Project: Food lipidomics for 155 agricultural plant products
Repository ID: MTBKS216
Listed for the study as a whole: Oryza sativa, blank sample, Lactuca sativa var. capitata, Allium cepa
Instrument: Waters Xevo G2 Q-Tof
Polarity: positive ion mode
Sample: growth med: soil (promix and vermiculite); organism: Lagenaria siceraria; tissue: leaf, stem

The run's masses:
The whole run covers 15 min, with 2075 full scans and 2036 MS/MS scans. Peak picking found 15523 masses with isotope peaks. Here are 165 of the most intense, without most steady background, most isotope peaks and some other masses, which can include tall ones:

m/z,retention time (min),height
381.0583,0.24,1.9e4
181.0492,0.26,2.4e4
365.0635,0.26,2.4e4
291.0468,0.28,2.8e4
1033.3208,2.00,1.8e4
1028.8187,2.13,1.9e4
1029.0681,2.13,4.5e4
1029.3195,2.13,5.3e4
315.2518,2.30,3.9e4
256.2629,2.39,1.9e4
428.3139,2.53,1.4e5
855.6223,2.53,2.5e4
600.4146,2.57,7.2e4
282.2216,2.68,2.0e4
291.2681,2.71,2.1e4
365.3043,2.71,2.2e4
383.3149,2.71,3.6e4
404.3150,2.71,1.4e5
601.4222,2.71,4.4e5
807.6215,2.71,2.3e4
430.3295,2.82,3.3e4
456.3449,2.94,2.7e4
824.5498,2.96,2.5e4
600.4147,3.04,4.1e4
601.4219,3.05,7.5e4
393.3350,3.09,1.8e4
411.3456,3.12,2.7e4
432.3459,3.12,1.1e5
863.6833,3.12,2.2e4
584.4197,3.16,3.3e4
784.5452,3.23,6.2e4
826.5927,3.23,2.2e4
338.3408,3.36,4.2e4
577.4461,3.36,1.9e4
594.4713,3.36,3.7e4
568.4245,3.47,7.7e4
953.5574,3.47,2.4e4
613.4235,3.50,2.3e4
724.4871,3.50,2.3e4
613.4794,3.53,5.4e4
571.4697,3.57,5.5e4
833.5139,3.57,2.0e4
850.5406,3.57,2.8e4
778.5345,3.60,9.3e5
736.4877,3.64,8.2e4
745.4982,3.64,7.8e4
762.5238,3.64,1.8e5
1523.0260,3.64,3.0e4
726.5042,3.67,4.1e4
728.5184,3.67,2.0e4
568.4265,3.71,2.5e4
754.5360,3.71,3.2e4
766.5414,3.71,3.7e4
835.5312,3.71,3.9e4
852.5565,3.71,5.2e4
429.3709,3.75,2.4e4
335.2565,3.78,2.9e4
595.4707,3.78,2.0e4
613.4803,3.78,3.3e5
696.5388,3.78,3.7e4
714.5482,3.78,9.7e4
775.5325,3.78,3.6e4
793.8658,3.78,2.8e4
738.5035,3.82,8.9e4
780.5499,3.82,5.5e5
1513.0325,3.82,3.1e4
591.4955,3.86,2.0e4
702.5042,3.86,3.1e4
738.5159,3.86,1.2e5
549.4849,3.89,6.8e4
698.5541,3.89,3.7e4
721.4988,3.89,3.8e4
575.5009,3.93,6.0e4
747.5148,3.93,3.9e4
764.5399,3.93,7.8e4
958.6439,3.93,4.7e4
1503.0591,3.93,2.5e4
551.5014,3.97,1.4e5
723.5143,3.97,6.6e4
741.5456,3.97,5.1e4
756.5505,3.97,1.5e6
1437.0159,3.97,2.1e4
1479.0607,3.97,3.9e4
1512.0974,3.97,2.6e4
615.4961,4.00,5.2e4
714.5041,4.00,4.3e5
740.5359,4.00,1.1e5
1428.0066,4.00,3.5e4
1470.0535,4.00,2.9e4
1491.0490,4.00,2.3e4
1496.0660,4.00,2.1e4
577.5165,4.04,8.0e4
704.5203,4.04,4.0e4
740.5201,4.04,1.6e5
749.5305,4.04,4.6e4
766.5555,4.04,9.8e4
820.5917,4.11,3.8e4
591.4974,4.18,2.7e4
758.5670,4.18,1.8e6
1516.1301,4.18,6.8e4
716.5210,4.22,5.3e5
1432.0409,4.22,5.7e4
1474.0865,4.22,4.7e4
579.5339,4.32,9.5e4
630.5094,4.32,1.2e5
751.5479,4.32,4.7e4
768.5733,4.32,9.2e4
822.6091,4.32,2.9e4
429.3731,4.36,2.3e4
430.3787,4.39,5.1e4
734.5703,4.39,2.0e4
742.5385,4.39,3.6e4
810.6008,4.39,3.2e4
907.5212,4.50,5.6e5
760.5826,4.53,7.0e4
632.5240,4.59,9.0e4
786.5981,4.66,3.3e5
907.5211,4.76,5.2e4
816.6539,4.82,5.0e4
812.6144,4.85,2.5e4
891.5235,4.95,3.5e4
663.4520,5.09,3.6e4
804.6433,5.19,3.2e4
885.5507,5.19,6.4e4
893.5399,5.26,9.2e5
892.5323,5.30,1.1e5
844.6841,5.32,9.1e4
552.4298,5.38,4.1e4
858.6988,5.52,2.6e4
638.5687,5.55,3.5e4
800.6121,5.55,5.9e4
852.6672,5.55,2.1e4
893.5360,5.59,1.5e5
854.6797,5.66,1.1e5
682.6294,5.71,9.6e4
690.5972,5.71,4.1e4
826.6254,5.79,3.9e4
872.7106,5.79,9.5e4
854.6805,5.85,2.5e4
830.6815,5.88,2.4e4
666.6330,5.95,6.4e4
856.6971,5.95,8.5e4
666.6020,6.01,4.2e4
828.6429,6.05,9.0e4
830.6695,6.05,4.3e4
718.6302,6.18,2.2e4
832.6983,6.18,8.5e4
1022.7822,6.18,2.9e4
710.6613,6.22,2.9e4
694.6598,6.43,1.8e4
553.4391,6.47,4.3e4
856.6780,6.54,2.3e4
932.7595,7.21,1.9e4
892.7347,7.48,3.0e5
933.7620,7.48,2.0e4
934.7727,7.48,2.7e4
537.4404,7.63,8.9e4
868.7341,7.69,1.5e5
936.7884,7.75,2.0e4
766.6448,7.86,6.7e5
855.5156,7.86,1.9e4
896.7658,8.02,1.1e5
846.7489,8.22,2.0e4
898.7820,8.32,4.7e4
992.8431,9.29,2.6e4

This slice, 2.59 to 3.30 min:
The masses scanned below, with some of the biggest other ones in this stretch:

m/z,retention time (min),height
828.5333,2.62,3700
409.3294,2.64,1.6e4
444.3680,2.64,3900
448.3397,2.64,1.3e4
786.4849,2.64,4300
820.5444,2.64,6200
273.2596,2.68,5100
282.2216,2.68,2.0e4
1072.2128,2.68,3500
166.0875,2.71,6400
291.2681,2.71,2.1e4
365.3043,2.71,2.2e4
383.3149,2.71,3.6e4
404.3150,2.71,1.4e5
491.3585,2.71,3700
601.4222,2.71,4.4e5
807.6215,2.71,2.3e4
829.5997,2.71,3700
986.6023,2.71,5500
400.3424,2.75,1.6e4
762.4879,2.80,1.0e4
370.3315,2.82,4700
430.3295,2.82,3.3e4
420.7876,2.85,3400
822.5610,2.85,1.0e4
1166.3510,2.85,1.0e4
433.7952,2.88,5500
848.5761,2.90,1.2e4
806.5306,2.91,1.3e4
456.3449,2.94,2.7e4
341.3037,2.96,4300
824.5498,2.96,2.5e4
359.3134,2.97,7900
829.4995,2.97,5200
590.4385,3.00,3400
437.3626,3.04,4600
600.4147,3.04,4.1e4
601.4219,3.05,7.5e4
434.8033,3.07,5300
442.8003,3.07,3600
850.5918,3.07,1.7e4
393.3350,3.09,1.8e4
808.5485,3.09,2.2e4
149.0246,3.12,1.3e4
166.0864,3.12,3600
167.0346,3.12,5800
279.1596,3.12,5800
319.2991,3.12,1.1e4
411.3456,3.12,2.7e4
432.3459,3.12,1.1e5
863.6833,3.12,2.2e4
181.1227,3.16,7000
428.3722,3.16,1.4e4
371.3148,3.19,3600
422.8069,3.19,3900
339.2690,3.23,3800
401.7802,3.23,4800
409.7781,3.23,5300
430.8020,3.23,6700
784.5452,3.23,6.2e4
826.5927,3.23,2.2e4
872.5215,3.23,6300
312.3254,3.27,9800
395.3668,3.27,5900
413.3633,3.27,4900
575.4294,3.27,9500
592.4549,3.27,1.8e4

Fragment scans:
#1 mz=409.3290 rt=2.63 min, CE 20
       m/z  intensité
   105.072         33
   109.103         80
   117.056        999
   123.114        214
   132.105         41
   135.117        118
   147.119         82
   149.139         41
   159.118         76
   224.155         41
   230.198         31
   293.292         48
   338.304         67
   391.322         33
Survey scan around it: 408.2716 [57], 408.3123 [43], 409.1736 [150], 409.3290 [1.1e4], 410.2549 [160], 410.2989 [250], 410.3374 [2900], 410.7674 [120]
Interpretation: Ion formula probably C25H45O4+.
Assigned peaks: 159.118 C12H15+ | 135.117 C10H15+ | 117.056 C5H9O3+

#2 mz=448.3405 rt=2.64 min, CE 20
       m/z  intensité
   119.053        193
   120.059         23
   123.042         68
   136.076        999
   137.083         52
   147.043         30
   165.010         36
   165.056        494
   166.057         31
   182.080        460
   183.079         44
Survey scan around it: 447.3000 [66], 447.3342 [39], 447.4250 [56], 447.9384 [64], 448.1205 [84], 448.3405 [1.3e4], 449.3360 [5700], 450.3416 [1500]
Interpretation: C27H45NO4, [M+H]+, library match (level 2). SMILES CCCCCCCCCCCCCCCCCC(=O)NC(Cc1ccc(O)cc1)C(=O)O Chain, branch and double-bond positions are not determined.
Assigned peaks: 136.076 C8H10NO+

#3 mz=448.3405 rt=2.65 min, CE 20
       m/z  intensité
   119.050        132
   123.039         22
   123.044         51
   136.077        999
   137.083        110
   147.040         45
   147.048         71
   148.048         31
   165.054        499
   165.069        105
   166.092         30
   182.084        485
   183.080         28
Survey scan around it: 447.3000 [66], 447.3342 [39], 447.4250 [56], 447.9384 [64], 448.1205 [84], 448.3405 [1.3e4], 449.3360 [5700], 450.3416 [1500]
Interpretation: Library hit: CCCCCCCCCCCCCCCCCC(=O)NC(Cc1ccc(O)cc1)C(=O)O; C27H45NO4; [M+H]+. Branching and double-bond position are not determined by this spectrum.
Assigned peaks: 183.080 C13H11O+ | 165.054 C9H9O3+ | 123.044 C7H7O2+ | 119.050 C8H7O+

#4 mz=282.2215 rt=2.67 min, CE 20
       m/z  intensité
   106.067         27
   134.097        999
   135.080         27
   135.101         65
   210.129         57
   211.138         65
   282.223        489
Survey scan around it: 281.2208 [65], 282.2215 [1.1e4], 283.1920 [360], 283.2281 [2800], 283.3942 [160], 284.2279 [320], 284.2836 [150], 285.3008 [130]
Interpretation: [M+H]+ of C20H27N, probably DBDPA, CC(C)(C)c1ccc(Nc2ccc(C(C)(C)C)cc2)cc1. A better scan would help confirm this.
Structure candidates for C20H27N [M+H]+, most likely first: DBDPA, CC(C)(C)c1ccc(Nc2ccc(C(C)(C)C)cc2)cc1: 0.76 | not listed: 0.24
Assigned peaks: 282.223 C20H28N+ precursor | 210.129 C15H16N+ (loss of C5H12) | 134.097 C9H12N+

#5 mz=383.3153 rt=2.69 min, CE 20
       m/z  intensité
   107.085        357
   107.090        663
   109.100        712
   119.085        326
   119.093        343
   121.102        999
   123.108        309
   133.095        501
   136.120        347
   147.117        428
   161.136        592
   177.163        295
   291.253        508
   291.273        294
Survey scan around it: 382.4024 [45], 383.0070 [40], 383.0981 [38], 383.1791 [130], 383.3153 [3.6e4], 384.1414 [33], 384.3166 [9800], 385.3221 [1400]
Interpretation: Ion formula probably C23H43O4+. A better scan would help confirm this. Some main peaks are unassigned, so the spectrum may be mixed.

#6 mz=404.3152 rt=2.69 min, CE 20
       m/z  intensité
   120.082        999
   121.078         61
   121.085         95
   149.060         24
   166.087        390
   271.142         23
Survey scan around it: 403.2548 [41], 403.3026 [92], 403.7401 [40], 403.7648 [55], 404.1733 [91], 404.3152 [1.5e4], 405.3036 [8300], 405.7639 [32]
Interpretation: C25H41NO3, seen as [M+H]+: FA 16:0 amide of phenylalanine. Alternative with the same formula: Phe-C16:0. Class: N-acyl amide.
Assigned peaks: 166.087 C9H12NO2+ | 149.060 C9H9O2+

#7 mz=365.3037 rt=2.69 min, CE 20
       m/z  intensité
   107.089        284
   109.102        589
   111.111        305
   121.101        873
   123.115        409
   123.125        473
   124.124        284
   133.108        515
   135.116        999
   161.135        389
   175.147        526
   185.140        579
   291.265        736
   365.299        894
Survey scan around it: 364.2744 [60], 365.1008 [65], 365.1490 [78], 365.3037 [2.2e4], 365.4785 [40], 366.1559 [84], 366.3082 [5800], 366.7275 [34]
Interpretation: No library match. Formula: undetermined. By mass alone: 121.101 C9H13+, 109.102 C8H13+.

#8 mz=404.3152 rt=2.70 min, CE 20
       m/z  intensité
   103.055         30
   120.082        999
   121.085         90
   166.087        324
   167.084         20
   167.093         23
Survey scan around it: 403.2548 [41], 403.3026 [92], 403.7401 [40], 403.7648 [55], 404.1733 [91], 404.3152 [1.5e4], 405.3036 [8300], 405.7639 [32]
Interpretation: [M+H]+ of FA 16:0 amide of phenylalanine, C25H41NO3; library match, given at the level the spectrum supports. Could also be Phe-C16:0. Class: N-acyl amide.
Assigned peaks: 166.087 C9H12NO2+ | 103.055 C8H7+

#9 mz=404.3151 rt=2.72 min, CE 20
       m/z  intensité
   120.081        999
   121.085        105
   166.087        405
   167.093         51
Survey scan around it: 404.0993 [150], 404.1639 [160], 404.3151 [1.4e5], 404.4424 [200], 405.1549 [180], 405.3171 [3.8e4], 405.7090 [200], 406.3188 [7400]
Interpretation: Level 2: Phe-C16:0 | C25H41NO3 | [M+H]+ | CCCCCCCCCCCCCCCC(=O)NC(Cc1ccccc1)C(=O)O Alternative with the same formula: FA 16:0 amide of phenylalanine.
Assigned peaks: 166.087 C9H12NO2+ | 120.081 C8H10N+

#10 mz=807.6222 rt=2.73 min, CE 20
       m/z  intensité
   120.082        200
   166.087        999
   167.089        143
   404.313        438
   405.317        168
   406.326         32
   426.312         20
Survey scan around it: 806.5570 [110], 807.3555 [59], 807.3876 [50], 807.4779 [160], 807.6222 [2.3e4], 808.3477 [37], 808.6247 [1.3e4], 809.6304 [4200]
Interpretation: Appears at about the same time as scan 6, and together they fit one molecule, C25H41NO3, as [M+H]+ there and [2M+H]+ here. [2M+H]+ of C25H41NO3; a weak lead is Phe-C16:0, CCCCCCCCCCCCCCCC(=O)NC(Cc1ccccc1)C(=O)O or something close to it. This ion alone may not settle the call.
Assigned peaks: 166.087 C9H12NO2+

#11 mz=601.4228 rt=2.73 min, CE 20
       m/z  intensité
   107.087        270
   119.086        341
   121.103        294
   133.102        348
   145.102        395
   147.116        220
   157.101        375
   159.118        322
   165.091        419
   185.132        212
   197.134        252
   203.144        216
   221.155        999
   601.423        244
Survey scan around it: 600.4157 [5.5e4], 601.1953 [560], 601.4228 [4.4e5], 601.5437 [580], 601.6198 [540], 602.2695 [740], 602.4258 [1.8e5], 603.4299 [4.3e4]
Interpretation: Composition C40H57O4+; not identified further. Class: Prenol lipids.
Assigned peaks: 601.423 C40H57O4+ precursor | 221.155 C14H21O2+ | 203.144 C14H19O+ | 185.132 C14H17+ | 165.091 C10H13O2+ | 159.118 C12H15+ | 157.101 C12H13+ | 147.116 C11H15+ | 145.102 C11H13+ | 133.102 C10H13+ | 119.086 C9H11+

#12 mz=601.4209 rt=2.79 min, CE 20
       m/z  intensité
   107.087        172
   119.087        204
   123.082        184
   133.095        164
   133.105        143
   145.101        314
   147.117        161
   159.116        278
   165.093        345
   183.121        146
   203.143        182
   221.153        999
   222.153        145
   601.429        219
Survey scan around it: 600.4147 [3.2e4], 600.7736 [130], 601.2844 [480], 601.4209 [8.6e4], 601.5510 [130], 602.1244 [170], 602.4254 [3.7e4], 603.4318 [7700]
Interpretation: Composition C40H57O4+; not identified further.
Assigned peaks: 601.429 C40H57O4+ precursor | 221.153 C14H21O2+ | 203.143 C14H19O+ | 159.116 C12H15+ | 147.117 C11H15+ | 145.101 C11H13+ | 123.082 C8H11O+ | 119.087 C9H11+ | 107.087 C8H11+

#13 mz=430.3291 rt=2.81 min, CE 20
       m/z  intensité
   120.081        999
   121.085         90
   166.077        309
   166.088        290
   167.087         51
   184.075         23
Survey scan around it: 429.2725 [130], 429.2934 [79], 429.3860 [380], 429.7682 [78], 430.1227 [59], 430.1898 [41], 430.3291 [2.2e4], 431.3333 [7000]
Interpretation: Ion C27H44NO3+, likely [M+H]+ of C27H43NO3; structure open. Class: Carboxylic acids and derivatives.
Assigned peaks: 167.087 C13H11+ | 166.077 C13H10+• | 120.081 C8H10N+

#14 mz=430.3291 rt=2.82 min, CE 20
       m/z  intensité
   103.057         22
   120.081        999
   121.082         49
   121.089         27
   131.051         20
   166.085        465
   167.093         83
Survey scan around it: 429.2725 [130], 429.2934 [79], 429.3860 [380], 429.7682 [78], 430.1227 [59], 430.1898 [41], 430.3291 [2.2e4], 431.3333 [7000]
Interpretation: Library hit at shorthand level: FA 18:1 amide of phenylalanine | C27H43NO3 | [M+H]+. (N-acyl amide).
Assigned peaks: 120.081 C8H10N+

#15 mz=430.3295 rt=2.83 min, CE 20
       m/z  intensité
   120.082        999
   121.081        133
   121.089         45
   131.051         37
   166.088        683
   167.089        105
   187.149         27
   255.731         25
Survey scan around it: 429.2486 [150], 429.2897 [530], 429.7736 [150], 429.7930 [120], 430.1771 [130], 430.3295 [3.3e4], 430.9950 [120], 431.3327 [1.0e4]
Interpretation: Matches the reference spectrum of FA 18:1 amide of phenylalanine: C27H43NO3, ion [M+H]+.
Assigned peaks: 120.082 C8H10N+

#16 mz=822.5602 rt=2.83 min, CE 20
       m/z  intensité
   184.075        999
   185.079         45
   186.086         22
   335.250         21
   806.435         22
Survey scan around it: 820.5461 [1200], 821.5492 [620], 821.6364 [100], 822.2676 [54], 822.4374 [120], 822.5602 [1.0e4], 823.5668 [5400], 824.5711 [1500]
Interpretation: Ion C46H81NO9P+, likely [M+H]+ of C46H80NO9P; structure open.
Assigned peaks: 184.075 C5H15NO4P+

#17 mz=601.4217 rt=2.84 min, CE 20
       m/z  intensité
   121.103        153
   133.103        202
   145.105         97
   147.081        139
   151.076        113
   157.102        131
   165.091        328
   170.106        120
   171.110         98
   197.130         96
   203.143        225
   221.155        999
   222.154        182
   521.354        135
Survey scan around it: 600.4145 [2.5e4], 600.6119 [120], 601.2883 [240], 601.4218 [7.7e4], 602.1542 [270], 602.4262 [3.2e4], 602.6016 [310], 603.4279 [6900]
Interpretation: Composition C40H57O4+; not identified further. Class: Prenol lipids.
Assigned peaks: 221.155 C14H21O2+ | 203.143 C14H19O+ | 165.091 C10H13O2+ | 157.102 C12H13+ | 151.076 C9H11O2+ | 147.081 C10H11O+

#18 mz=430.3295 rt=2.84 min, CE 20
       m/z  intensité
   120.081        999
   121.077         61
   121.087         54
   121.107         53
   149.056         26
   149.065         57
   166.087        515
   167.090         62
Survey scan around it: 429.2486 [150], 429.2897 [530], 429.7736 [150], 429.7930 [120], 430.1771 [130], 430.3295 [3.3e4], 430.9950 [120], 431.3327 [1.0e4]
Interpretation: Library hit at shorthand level: FA 18:1 amide of phenylalanine | C27H43NO3 | [M+H]+. Belongs to N-acyl amide.
Assigned peaks: 166.087 C9H12NO2+ | 120.081 C8H10N+

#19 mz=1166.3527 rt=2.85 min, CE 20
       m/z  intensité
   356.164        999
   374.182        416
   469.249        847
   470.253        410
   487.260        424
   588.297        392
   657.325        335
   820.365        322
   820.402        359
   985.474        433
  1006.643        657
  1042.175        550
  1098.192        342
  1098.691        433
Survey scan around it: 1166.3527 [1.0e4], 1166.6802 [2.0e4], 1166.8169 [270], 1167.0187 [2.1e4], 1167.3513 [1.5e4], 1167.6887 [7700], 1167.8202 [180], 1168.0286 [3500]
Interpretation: Likely multiply charged ion. This ion alone may not settle the call. The spectrum may be mixed.

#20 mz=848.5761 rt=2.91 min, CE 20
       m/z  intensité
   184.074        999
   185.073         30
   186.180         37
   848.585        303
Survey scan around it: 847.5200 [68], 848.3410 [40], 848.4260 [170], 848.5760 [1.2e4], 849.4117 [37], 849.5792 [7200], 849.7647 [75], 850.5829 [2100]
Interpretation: Ion C48H83NO9P+, likely [M+H]+ of C48H82NO9P; structure open.
Assigned peaks: 848.585 C48H83NO9P+ precursor | 184.074 C5H15NO4P+

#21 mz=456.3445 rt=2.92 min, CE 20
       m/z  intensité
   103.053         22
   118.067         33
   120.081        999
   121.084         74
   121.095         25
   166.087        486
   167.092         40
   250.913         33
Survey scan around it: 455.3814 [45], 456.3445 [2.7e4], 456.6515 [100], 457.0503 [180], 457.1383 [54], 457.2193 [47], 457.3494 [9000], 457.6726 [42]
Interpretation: Tentatively the lipid FA 20:2 amide of phenylalanine (C29H45NO3, [M+H]+). This spectrum alone may not be enough to confirm it.
Assigned peaks: 166.087 C9H12NO2+ | 120.081 C8H10N+

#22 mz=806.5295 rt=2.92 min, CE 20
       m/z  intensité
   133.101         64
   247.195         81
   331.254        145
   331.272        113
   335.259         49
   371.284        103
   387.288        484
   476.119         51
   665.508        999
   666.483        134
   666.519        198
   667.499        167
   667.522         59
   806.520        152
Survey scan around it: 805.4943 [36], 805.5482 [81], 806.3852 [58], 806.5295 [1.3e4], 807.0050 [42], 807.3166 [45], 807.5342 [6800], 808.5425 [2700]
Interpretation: Probably PE 40:7;O, C45H76NO9P, as [M+H]+.
Assigned peaks: 665.508 C43H70O3P+ | 387.288 C25H39O3+ | 371.284 C24H37NO2+• | 335.259 C21H35O3+ | 133.101 C10H13+

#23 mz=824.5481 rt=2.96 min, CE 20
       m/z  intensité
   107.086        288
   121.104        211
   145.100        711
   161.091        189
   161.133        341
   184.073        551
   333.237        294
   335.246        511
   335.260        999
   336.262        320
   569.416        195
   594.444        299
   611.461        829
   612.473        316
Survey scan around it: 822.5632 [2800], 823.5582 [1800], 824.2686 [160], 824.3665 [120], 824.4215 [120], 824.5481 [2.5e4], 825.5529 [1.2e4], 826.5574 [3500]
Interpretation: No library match. Formula: undetermined. By mass alone: 161.133 C12H17+, 161.091 C6H13N2O3+, 107.086 C8H11+.

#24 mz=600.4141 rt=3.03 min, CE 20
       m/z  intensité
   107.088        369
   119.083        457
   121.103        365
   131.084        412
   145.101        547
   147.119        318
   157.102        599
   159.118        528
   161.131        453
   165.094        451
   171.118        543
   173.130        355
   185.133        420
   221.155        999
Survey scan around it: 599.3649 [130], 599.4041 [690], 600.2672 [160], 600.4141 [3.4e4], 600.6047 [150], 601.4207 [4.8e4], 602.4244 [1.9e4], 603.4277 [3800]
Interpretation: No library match. Formula: undetermined. By mass alone: 171.118 C13H15+, 157.102 C12H13+, 145.101 C11H13+.

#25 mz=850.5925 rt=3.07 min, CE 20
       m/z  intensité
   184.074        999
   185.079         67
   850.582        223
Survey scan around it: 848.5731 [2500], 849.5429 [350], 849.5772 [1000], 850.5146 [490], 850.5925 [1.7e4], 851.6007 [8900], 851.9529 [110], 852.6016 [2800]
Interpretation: Ion C48H85NO9P+, likely [M+H]+ of C48H84NO9P; structure open. Class: Glycerophospholipids.
Assigned peaks: 184.074 C5H15NO4P+

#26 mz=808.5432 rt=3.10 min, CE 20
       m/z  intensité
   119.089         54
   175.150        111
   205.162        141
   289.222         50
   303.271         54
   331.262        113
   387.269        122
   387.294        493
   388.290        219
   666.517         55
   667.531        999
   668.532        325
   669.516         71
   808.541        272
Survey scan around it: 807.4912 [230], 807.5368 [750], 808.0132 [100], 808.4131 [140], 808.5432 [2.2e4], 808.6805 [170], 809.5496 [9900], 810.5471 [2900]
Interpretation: Probably PE 40:6;O, C45H78NO9P, as [M+H]+.
Assigned peaks: 667.531 C43H71O5+ | 387.294 C28H37N+• | 331.262 C22H35O2+

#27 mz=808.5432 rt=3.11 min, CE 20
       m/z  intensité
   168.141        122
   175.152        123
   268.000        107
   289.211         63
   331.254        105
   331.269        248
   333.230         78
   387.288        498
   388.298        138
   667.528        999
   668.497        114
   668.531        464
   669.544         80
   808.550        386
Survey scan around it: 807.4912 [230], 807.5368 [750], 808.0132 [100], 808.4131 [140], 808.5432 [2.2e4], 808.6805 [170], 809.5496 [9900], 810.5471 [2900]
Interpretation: Ion formula probably C45H79NO9P+.

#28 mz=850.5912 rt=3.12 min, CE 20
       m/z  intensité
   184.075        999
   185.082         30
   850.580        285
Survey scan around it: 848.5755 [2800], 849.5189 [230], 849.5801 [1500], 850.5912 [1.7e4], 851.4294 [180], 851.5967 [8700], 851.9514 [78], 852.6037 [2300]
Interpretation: Probably PC 40:6;O, C48H84NO9P, as [M+H]+.
Assigned peaks: 184.075 C12H10NO+

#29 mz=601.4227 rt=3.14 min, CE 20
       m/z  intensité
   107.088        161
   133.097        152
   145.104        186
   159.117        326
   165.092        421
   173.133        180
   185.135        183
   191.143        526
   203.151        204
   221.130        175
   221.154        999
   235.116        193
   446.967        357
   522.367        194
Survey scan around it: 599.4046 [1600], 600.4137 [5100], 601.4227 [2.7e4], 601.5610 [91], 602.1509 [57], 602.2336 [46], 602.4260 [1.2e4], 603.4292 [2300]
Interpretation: Ion formula probably C40H57O4+.
Structure candidates for C40H56O4 [M+H]+, most likely first: 9'-cis-neoxanthin, CC(C=C=C1C(C)(C)CC(O)CC1(C)O)=CC=CC(C)=CC=CC=C(C)C=CC=C(C)C=CC12OC1(C)CC(O)CC2(C)C: 0.25 | Nostoxanthin, CC(C=CC=C(C)C=CC1=C(C)CC(O)C(O)C1(C)C)=CC=CC=C(C)C=CC=C(C)C=CC1=C(C)CC(O)C(O)C1(C)C: 0.05 | Neochrome, CC(C=C=C1C(C)(C)CC(O)CC1(C)O)=CC=CC(C)=CC=CC=C(C)C=CC=C(C)C1C=C2C(C)(C)CC(O)CC2(C)O1: 0.04 | Salmoxanthin, CC(C=CC=C(C)C=CC1(O)C(C)=CC(O)CC1(C)C)=CC=CC=C(C)C=CC=C(C)C=CC12OC1(C)CC(O)CC2(C)C: 0.03 | not listed: 0.63
Assigned peaks: 221.154 C14H21O2+ | 191.143 C13H19O+ | 173.133 C13H17+ | 165.092 C10H13O2+ | 159.117 C12H15+

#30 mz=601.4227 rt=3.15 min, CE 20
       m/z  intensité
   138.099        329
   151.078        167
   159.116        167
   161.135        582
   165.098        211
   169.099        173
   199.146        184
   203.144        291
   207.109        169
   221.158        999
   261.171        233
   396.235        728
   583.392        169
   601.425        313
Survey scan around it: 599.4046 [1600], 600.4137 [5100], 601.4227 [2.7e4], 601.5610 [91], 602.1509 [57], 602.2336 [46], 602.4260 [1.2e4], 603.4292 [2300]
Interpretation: Composition C40H57O4+; not identified further. A better scan would help confirm this. Some main peaks are unassigned, so the spectrum may be mixed.

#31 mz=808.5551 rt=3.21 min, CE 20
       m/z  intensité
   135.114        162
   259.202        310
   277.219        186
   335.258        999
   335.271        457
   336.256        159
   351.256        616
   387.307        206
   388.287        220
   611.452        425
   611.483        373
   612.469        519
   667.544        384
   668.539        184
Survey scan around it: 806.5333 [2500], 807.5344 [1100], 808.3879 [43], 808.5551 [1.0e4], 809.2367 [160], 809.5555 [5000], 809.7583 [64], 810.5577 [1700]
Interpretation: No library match. Formula: undetermined. Mass differences fit C2H8NO4P to 667.544.

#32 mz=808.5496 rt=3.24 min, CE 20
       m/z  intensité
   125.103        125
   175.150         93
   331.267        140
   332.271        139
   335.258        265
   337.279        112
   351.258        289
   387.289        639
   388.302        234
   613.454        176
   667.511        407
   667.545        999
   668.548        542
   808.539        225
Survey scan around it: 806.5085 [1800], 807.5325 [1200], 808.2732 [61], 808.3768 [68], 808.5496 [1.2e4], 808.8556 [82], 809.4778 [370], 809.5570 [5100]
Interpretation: Probably PE 40:6;O, C45H78NO9P, as [M+H]+. A better scan would help confirm this.
Assigned peaks: 667.545 C40H76O5P+ | 388.302 C28H38N+ | 387.289 C25H39O3+ | 351.258 C24H33NO+• | 337.279 C24H35N+• | 335.258 C21H35O3+ | 175.150 C13H19+

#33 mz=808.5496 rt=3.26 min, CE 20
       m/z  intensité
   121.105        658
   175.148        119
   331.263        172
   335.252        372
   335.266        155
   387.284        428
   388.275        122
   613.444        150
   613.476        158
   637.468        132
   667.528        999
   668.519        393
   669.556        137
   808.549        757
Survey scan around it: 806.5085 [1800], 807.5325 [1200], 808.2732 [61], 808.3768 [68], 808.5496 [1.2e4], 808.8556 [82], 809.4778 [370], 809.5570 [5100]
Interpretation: Ion formula probably C45H79NO9P+. A better scan would help confirm this.
Assigned peaks: 808.549 C45H79NO9P+ precursor | 668.519 C42H71NO3P+ | 613.476 C39H66O3P+ | 331.263 C22H35O2+ | 175.148 C13H19+

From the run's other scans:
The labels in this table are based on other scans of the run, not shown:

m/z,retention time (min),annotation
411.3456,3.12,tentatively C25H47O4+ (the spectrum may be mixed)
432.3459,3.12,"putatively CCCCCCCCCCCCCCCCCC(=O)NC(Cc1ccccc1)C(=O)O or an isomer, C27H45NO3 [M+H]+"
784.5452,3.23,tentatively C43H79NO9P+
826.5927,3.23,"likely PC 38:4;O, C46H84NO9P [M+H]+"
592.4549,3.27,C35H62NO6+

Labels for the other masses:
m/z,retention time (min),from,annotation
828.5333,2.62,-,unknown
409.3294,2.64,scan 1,tentatively C25H45O4+
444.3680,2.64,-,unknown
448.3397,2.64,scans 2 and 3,"putatively CCCCCCCCCCCCCCCCCC(=O)NC(Cc1ccc(O)cc1)C(=O)O or an isomer, C27H45NO4 [M+H]+"
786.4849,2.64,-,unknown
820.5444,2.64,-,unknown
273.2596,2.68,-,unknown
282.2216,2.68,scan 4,"likely DBDPA, C20H27N [M+H]+, usually a lab contaminant"
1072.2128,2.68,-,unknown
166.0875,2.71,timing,probably an in-source fragment of the molecule that gives 404.3150 (putatively FA 16:0 amide of phenylalanine or an isomer)
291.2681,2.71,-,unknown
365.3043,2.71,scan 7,unknown
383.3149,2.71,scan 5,tentatively C23H43O4+ (the spectrum may be mixed)
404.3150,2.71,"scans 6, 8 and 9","putatively FA 16:0 amide of phenylalanine or an isomer, C25H41NO3 [M+H]+"
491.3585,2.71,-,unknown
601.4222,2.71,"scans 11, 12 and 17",C40H57O4+
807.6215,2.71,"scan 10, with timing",probably [2M+H]+ of the molecule that gives 404.3150 (putatively FA 16:0 amide of phenylalanine or an isomer)
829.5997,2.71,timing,probably [2M+Na]+ of the molecule that gives 404.3150 (putatively FA 16:0 amide of phenylalanine or an isomer)
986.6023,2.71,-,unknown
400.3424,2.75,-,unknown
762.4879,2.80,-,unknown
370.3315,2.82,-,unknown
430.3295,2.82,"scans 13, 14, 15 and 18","putatively FA 18:1 amide of phenylalanine, C27H43NO3 [M+H]+"
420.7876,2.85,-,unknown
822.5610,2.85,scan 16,probably C46H80NO9P [M+H]+
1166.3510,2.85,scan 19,probably a multiply charged ion
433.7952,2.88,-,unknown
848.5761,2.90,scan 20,probably C48H82NO9P [M+H]+
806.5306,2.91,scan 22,"likely PE 40:7;O, C45H76NO9P [M+H]+"
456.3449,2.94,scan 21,"tentatively FA 20:2 amide of phenylalanine, C29H45NO3 [M+H]+"
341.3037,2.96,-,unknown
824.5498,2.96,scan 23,unknown
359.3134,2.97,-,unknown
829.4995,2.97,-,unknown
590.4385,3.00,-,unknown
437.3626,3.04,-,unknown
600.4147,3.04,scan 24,unknown
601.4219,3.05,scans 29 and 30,tentatively C40H57O4+
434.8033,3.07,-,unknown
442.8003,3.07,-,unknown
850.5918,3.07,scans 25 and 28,"likely PC 40:6;O, C48H84NO9P [M+H]+"
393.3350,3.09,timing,probably [M+H-H2O]+ of the molecule that gives 411.3456 (tentatively C25H46O4)
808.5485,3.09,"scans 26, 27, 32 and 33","likely PE 40:6;O, C45H78NO9P [M+H]+"
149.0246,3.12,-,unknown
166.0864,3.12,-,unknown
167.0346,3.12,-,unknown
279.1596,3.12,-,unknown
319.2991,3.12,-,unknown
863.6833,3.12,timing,probably [2M+H]+ of the molecule that gives 432.3459 (putatively CCCCCCCCCCCCCCCCCC(=O)NC(Cc1ccccc1)C(=O)O or an isomer)
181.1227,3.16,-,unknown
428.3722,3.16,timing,probably [M+NH4]+ of the molecule that gives 411.3456 (tentatively C25H46O4)
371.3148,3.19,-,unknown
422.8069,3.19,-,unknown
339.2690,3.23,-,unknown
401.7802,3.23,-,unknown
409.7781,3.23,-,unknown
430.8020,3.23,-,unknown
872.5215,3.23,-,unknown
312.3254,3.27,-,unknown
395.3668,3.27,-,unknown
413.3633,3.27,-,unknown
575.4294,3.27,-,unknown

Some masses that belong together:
- At 2.71 min, 4 masses probably come from one molecule, putatively FA 16:0 amide of phenylalanine or an isomer (C25H41NO3): 404.3150 [M+H]+, 807.6215 [2M+H]+, 829.5997 [2M+Na]+ and 166.0875 fragment.
- At 3.12 min, 2 masses probably come from one molecule, putatively CCCCCCCCCCCCCCCCCC(=O)NC(Cc1ccccc1)C(=O)O or an isomer (C27H45NO3): 432.3459 [M+H]+ and 863.6833 [2M+H]+.
- At 3.12 min, 3 masses probably come from one molecule, C25H46O4: 411.3456 [M+H]+, 428.3722 [M+NH4]+ and 393.3350 [M+H-H2O]+.